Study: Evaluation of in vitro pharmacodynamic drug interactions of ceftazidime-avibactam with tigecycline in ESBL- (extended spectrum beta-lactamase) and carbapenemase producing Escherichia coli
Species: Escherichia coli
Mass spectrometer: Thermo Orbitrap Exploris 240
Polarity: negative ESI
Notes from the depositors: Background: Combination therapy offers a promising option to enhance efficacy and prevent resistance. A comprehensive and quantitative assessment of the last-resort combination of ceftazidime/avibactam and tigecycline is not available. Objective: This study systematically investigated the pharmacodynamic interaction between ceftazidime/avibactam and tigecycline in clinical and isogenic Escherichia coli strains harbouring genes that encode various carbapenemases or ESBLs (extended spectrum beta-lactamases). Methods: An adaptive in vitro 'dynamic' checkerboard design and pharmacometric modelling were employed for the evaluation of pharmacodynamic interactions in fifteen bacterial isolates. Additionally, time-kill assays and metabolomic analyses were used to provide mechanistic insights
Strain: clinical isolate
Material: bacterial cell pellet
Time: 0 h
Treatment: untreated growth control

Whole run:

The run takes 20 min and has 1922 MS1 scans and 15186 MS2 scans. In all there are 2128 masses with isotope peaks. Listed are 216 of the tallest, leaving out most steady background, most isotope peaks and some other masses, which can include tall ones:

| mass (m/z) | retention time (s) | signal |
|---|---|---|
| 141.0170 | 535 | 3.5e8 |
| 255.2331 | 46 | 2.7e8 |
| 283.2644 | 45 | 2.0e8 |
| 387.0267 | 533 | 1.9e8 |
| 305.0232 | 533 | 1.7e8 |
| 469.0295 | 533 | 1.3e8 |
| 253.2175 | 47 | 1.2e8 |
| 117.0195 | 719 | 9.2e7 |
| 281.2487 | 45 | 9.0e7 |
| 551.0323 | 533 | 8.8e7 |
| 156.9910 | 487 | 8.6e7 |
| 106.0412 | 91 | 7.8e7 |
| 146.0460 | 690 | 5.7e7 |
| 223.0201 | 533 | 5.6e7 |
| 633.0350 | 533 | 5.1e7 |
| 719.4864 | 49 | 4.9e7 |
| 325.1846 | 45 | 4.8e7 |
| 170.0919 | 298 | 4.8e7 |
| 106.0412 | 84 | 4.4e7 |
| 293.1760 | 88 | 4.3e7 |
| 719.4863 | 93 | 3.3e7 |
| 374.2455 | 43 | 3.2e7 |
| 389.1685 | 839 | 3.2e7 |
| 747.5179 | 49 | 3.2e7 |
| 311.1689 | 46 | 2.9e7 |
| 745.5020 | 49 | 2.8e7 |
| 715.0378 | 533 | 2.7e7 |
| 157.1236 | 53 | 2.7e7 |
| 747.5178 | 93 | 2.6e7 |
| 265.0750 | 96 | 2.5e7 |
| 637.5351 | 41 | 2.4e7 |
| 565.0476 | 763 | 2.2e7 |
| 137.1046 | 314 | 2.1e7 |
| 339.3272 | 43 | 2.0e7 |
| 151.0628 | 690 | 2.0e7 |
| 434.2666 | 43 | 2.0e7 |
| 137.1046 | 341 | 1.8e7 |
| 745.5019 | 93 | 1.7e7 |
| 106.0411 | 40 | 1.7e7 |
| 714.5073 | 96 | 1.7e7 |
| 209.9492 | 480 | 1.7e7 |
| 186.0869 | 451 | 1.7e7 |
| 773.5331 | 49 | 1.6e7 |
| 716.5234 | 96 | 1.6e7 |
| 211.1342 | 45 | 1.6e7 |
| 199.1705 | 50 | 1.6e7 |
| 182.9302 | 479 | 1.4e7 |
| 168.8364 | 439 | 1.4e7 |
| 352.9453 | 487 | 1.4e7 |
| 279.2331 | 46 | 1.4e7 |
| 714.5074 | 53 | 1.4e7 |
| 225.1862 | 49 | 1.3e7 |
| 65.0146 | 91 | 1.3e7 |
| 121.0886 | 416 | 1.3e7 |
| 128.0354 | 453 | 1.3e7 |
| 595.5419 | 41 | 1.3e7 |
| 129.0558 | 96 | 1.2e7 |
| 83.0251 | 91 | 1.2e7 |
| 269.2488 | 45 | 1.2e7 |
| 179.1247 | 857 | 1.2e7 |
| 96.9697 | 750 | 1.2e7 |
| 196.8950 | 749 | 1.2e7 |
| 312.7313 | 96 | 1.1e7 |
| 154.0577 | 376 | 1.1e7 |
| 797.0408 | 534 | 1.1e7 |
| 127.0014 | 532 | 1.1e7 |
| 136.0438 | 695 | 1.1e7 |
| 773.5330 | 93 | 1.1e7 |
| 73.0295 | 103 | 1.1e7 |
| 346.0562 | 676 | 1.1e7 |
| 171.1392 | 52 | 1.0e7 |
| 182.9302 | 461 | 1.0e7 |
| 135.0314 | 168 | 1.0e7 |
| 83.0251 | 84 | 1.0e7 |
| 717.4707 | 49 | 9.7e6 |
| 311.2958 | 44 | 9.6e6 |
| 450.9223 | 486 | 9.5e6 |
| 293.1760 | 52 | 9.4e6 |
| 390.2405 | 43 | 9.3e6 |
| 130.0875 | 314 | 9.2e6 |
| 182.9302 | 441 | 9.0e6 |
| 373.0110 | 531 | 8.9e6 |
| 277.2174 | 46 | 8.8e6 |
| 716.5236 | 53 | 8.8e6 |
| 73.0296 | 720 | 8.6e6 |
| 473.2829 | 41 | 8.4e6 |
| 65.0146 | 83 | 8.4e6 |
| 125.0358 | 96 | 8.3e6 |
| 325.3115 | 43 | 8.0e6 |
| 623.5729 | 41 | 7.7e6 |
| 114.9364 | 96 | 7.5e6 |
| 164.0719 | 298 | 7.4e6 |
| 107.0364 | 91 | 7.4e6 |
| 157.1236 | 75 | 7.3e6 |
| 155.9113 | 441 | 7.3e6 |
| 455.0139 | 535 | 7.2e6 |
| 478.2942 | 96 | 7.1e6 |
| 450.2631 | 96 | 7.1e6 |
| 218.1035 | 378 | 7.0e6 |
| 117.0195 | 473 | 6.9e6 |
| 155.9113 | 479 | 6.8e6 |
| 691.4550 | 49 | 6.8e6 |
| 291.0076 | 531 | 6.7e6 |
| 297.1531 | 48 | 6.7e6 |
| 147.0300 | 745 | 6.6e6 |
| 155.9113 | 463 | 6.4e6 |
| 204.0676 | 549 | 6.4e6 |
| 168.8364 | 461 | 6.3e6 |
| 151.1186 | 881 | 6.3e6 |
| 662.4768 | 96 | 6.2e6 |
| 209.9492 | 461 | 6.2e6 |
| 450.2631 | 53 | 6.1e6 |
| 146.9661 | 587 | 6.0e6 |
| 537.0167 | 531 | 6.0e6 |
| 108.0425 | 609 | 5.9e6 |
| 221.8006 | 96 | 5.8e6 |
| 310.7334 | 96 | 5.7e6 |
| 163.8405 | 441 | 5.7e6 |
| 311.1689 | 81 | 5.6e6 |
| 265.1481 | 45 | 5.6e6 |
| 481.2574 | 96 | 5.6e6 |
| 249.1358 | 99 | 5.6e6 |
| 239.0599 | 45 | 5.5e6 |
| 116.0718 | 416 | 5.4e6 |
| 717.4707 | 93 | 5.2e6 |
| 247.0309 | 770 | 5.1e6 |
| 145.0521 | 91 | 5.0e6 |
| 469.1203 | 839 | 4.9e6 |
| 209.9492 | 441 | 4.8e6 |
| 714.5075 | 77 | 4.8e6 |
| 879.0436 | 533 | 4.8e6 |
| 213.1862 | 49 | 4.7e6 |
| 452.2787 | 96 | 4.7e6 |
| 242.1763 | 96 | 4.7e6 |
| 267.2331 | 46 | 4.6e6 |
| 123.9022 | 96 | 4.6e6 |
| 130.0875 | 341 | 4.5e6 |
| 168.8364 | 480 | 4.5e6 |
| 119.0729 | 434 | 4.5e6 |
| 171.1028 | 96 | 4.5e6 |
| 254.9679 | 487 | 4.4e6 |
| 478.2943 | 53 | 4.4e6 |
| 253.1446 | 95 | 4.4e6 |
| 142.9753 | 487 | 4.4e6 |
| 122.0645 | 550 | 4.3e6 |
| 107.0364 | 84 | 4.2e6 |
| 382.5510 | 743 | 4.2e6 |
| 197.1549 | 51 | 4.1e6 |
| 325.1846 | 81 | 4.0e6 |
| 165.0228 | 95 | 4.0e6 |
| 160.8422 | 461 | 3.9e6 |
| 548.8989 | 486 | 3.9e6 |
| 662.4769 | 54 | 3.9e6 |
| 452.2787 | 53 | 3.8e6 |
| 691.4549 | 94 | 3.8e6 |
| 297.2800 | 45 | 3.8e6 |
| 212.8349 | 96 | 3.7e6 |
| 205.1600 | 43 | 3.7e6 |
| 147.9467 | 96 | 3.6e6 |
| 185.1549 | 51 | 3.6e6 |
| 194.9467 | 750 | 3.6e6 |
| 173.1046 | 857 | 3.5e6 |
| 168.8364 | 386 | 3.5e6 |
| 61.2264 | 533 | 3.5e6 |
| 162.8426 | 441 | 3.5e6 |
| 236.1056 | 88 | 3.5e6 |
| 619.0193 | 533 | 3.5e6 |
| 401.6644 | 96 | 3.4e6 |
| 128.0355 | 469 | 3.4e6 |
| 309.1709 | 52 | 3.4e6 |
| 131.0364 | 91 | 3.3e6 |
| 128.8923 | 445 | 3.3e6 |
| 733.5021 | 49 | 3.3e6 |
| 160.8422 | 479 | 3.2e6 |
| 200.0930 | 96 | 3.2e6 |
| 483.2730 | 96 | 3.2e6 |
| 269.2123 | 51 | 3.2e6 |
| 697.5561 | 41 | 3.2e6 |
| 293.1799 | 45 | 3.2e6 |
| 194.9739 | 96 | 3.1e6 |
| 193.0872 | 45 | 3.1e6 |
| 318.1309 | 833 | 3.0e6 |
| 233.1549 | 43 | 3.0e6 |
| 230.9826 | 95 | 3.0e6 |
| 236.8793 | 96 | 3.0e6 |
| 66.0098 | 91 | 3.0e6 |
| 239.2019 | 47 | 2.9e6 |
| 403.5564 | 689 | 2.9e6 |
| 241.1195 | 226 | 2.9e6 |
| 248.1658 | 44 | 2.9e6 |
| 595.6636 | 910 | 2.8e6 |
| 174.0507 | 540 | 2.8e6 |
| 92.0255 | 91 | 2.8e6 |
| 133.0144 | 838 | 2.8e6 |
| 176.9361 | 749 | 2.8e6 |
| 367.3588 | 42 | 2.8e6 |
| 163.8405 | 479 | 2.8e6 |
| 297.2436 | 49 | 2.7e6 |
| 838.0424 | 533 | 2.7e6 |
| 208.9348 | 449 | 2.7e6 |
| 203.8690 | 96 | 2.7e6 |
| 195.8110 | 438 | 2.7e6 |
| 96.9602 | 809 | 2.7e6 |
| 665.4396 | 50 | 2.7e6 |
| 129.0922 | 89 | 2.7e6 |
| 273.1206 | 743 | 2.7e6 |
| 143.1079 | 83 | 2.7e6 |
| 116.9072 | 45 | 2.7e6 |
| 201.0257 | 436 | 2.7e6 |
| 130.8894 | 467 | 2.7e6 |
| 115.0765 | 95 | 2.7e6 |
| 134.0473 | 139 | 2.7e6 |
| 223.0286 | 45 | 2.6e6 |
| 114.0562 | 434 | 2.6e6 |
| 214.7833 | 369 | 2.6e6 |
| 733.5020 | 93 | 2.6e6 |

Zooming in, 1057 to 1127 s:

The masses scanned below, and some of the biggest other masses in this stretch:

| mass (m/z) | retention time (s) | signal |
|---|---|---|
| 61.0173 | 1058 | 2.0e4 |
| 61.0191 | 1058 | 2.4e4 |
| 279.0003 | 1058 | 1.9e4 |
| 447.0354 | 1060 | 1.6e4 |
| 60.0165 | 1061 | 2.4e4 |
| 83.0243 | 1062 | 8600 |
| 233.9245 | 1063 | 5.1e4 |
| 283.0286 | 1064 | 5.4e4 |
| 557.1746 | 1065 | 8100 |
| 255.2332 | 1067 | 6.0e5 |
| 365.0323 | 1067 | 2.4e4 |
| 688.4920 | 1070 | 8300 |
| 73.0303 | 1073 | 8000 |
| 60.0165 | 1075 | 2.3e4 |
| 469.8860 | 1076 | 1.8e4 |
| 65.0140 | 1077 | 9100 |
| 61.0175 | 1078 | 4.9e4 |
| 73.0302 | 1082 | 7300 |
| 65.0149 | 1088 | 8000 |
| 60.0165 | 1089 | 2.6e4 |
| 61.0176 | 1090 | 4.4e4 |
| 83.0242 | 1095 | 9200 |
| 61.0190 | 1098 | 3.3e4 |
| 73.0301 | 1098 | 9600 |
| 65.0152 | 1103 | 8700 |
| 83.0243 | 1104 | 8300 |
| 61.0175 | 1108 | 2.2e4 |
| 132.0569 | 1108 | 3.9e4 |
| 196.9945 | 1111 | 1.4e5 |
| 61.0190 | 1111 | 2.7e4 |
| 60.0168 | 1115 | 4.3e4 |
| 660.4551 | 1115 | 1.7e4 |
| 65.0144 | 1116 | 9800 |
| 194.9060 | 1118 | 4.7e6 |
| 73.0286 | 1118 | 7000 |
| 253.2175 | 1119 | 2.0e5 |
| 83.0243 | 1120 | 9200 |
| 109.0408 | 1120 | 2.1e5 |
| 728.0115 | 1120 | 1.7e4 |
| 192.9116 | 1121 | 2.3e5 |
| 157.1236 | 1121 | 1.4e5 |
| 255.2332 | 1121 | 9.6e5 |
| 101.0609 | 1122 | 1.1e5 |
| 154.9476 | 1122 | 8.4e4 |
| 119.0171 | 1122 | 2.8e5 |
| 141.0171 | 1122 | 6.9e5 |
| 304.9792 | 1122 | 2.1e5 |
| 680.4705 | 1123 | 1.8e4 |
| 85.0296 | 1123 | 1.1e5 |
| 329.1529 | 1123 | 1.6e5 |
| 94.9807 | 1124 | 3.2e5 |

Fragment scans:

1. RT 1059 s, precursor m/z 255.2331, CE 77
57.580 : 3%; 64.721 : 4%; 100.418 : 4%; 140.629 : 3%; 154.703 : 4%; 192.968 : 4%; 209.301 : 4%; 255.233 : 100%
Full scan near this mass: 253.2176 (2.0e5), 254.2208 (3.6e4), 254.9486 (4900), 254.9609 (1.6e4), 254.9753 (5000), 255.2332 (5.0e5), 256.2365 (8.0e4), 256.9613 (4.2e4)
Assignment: Ion formula C16H31O2-; adduct and structure open. This scan alone may not settle the call.

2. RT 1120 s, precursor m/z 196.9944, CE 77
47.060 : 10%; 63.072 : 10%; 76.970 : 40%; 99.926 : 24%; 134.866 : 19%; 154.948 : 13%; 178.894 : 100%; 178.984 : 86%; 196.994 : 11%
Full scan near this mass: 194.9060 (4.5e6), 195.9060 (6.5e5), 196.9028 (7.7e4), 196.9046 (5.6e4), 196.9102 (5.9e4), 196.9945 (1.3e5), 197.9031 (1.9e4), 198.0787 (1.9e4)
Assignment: Reads as inorganic or metal-containing ion. Confidence 0.80. The spectrum may be mixed.

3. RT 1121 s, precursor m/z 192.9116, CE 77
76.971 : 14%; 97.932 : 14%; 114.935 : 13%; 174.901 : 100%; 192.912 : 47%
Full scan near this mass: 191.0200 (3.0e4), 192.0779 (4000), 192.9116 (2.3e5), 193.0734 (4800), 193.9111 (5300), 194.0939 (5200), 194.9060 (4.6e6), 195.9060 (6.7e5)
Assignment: Reads as inorganic or metal-containing ion. This scan alone may not settle the call. Confidence 0.78.

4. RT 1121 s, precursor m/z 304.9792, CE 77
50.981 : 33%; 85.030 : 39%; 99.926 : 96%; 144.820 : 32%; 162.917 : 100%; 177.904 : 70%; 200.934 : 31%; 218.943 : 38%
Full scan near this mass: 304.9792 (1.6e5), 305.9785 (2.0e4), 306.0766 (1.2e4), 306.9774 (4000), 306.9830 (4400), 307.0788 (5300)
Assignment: Reads as inorganic or metal-containing ion. Confidence 0.80.

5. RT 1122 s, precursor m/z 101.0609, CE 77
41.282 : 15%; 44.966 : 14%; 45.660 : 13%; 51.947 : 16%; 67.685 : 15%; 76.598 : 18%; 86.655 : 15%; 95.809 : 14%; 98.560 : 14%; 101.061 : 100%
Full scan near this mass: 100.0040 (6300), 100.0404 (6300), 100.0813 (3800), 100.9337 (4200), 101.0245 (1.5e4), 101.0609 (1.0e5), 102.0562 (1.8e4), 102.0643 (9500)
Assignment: Ion formula C5H9O2-; adduct and structure open. This scan alone may not settle the call. Much of the strong signal is not assigned to this ion.

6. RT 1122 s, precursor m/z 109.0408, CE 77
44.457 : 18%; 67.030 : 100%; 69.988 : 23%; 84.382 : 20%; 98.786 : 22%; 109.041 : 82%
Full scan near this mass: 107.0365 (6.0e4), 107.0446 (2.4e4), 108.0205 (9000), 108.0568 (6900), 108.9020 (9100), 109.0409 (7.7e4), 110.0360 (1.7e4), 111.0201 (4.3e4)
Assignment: Ion C5H5N2O-, likely [M-H]- of C5H6N2O; structure open. Confidence 0.98.
Possible structures for C5H6N2O [M-H]- (probability):
- 1-Acetylimidazole, CC(=O)n1ccnc1 (15%)
- not listed (85%)
Annotated peaks:
- 109.041 = precursor
- 67.030 = C3H3N2- (C2H2O lost)

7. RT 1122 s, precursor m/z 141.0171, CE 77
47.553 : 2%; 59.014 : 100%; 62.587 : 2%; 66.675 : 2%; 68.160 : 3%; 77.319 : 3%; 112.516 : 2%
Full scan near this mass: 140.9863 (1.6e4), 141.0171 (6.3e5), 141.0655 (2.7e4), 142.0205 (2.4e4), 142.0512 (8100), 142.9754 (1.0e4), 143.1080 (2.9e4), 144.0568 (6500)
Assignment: Tentative composition C4H6NaO4-. This ion alone may not settle the call. Confidence 0.88.
Annotated peaks:
- 59.014 = C2H3O2- (C2H3NaO2 lost)

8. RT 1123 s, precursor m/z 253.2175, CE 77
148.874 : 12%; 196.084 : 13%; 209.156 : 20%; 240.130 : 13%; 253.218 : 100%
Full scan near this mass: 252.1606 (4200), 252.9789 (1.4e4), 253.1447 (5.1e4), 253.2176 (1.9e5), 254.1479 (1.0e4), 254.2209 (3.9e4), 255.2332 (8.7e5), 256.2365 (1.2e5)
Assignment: Ion C16H29O2-, likely [M-H]- of C16H30O2; structure open.

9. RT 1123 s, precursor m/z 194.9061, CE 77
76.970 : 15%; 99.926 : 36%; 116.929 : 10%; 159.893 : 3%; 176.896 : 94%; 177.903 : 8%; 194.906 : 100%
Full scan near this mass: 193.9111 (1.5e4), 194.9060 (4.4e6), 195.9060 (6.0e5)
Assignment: Reads as inorganic or metal-containing ion. Confidence 0.80.

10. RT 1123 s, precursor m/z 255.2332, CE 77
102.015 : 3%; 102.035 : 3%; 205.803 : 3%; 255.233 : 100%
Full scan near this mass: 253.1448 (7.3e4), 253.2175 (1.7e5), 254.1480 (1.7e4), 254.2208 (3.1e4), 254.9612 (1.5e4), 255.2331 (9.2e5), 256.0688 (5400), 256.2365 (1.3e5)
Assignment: Tentative composition C16H31O2-.

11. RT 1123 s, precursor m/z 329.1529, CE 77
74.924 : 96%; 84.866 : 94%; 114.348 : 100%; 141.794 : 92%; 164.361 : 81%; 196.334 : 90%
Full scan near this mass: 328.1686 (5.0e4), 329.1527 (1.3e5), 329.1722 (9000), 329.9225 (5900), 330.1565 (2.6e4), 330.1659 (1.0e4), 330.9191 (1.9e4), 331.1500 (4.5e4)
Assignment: Tentative composition C17H26ClO4-. This scan alone may not settle the call. Much of the strong signal is not assigned to this ion.

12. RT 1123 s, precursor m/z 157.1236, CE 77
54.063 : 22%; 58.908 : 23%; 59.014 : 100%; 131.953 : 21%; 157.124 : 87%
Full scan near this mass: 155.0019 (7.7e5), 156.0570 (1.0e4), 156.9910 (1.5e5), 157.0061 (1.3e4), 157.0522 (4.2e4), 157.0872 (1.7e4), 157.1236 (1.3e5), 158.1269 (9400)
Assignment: Ion C9H17O2-, likely [M-H]- of C9H18O2; structure open. Confidence 0.78. The spectrum may be mixed.
Possible structures for C9H18O2 [M-H]- (probability):
- Heptyl acetate, CCCCCCCOC(C)=O (28%)
- not listed (72%)
Annotated peaks:
- 157.124 = precursor
- 59.014 = C2H3O2- (C7H14 lost)

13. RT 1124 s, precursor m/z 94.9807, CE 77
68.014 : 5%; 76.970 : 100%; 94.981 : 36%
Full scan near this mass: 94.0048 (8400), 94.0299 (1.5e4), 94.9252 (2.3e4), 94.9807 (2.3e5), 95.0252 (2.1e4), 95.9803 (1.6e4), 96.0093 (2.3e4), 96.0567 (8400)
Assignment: Ion formula CH3O3S-; adduct and structure open. This scan alone may not settle the call. Confidence 0.98.
Possible structures for CH4O3S [M-H]- (probability):
- Methanesulfonic acid, CS(=O)(=O)O (26%)
- C=S(=O)(O)O (5%)
- hydroxymethanesulfinic acid, O=S(O)CO (3%)
- not listed (66%)
Annotated peaks:
- 94.981 = precursor
- 76.970 = CHO2S- (H2O lost)

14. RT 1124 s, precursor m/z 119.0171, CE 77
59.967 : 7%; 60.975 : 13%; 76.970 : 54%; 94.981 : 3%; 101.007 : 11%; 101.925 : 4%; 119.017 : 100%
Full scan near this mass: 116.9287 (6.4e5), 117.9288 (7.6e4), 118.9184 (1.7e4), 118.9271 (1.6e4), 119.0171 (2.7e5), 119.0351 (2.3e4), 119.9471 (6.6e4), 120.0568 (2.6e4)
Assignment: Tentative composition C4H7O2S-. Confidence 0.51.
Annotated peaks:
- 119.017 = precursor
- 101.007 = C4H5OS- (H2O lost)
- 76.970 = CHO2S- (C3H6 lost)
- 60.975 = CHOS- (C3H6O lost)

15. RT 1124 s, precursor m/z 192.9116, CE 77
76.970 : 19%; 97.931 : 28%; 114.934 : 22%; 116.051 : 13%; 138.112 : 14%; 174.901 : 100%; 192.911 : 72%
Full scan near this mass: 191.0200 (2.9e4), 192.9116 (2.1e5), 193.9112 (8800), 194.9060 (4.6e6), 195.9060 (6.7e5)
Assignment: Reads as inorganic or metal-containing ion. This scan alone may not settle the call. Confidence 0.78.

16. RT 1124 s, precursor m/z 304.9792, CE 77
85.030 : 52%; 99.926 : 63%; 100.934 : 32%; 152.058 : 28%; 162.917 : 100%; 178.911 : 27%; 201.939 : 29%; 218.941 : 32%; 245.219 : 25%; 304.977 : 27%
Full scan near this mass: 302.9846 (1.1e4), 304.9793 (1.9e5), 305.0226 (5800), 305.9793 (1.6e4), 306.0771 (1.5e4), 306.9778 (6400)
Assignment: Reads as inorganic or metal-containing ion. Confidence 0.80.

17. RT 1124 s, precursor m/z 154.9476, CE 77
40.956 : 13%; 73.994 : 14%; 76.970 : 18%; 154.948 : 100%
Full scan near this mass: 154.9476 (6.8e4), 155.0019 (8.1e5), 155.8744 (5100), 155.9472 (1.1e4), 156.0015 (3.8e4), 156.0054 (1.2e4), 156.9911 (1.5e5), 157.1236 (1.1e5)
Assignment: Tentative composition C2H3O4S2-. This scan alone may not settle the call. The spectrum may be mixed.

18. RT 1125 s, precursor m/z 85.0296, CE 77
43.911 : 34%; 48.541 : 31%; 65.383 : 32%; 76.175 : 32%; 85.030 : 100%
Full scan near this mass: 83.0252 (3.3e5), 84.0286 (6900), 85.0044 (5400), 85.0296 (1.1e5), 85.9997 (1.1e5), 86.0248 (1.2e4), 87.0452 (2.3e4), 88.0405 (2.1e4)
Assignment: Tentative composition C4H5O2-. This scan alone may not settle the call. Much of the strong signal is not assigned to this ion.

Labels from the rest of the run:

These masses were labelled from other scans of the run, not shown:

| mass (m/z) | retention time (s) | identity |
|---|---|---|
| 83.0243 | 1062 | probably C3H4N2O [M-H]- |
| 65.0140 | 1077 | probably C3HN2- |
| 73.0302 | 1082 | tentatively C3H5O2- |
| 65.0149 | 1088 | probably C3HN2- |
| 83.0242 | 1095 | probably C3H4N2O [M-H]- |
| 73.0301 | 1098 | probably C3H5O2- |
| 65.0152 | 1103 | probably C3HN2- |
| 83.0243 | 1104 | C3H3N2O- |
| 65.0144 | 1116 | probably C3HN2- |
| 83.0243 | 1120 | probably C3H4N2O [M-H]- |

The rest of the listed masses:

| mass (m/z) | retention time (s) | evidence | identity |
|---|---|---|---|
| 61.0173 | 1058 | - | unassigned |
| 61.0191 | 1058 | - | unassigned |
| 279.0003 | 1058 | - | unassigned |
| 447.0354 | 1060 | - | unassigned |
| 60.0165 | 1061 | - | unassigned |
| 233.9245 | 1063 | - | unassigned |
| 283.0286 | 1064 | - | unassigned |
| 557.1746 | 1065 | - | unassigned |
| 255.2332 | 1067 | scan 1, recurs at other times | probably C16H31O2- (perhaps background, or a peak's tail) |
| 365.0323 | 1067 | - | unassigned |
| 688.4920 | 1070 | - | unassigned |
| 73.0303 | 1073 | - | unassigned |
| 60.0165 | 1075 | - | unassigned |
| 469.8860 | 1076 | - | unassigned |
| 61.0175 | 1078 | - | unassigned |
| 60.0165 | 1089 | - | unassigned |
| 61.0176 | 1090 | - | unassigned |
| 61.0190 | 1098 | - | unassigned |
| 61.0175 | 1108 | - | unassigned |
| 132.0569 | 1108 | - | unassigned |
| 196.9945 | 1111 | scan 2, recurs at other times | probably an inorganic or metal-containing ion (perhaps background, or a peak's tail) |
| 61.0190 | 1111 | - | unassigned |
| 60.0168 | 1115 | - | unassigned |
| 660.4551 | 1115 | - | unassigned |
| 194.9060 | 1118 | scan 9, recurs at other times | probably an inorganic or metal-containing ion (perhaps background, or a peak's tail) |
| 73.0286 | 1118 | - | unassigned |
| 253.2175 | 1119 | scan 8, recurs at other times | probably C16H30O2 [M-H]- (perhaps background, or a peak's tail) |
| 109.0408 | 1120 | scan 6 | probably C5H6N2O [M-H]- |
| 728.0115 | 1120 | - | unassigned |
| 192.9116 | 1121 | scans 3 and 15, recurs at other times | probably an inorganic or metal-containing ion (perhaps background, or a peak's tail) |
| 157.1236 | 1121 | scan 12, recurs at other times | probably C9H18O2 [M-H]- (the spectrum may be mixed) (perhaps background, or a peak's tail) |
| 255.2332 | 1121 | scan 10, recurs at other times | tentatively C16H31O2- (perhaps background, or a peak's tail) |
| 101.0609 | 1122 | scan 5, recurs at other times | probably C5H9O2- (the spectrum may be mixed) (perhaps background, or a peak's tail) |
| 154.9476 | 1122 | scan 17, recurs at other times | tentatively C2H3O4S2- (the spectrum may be mixed) (perhaps background, or a peak's tail) |
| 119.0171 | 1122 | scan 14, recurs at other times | tentatively C4H7O2S- (perhaps background, or a peak's tail) |
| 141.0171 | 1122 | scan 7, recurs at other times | tentatively C4H6NaO4- (perhaps background, or a peak's tail) |
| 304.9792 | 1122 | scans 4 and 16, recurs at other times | probably an inorganic or metal-containing ion (perhaps background, or a peak's tail) |
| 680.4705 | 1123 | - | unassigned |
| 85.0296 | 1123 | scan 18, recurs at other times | tentatively C4H5O2- (the spectrum may be mixed) (perhaps background, or a peak's tail) |
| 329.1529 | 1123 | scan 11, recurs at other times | tentatively C17H26ClO4- (the spectrum may be mixed) (perhaps background, or a peak's tail) |
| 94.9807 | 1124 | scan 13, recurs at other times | probably CH3O3S- (perhaps background, or a peak's tail) |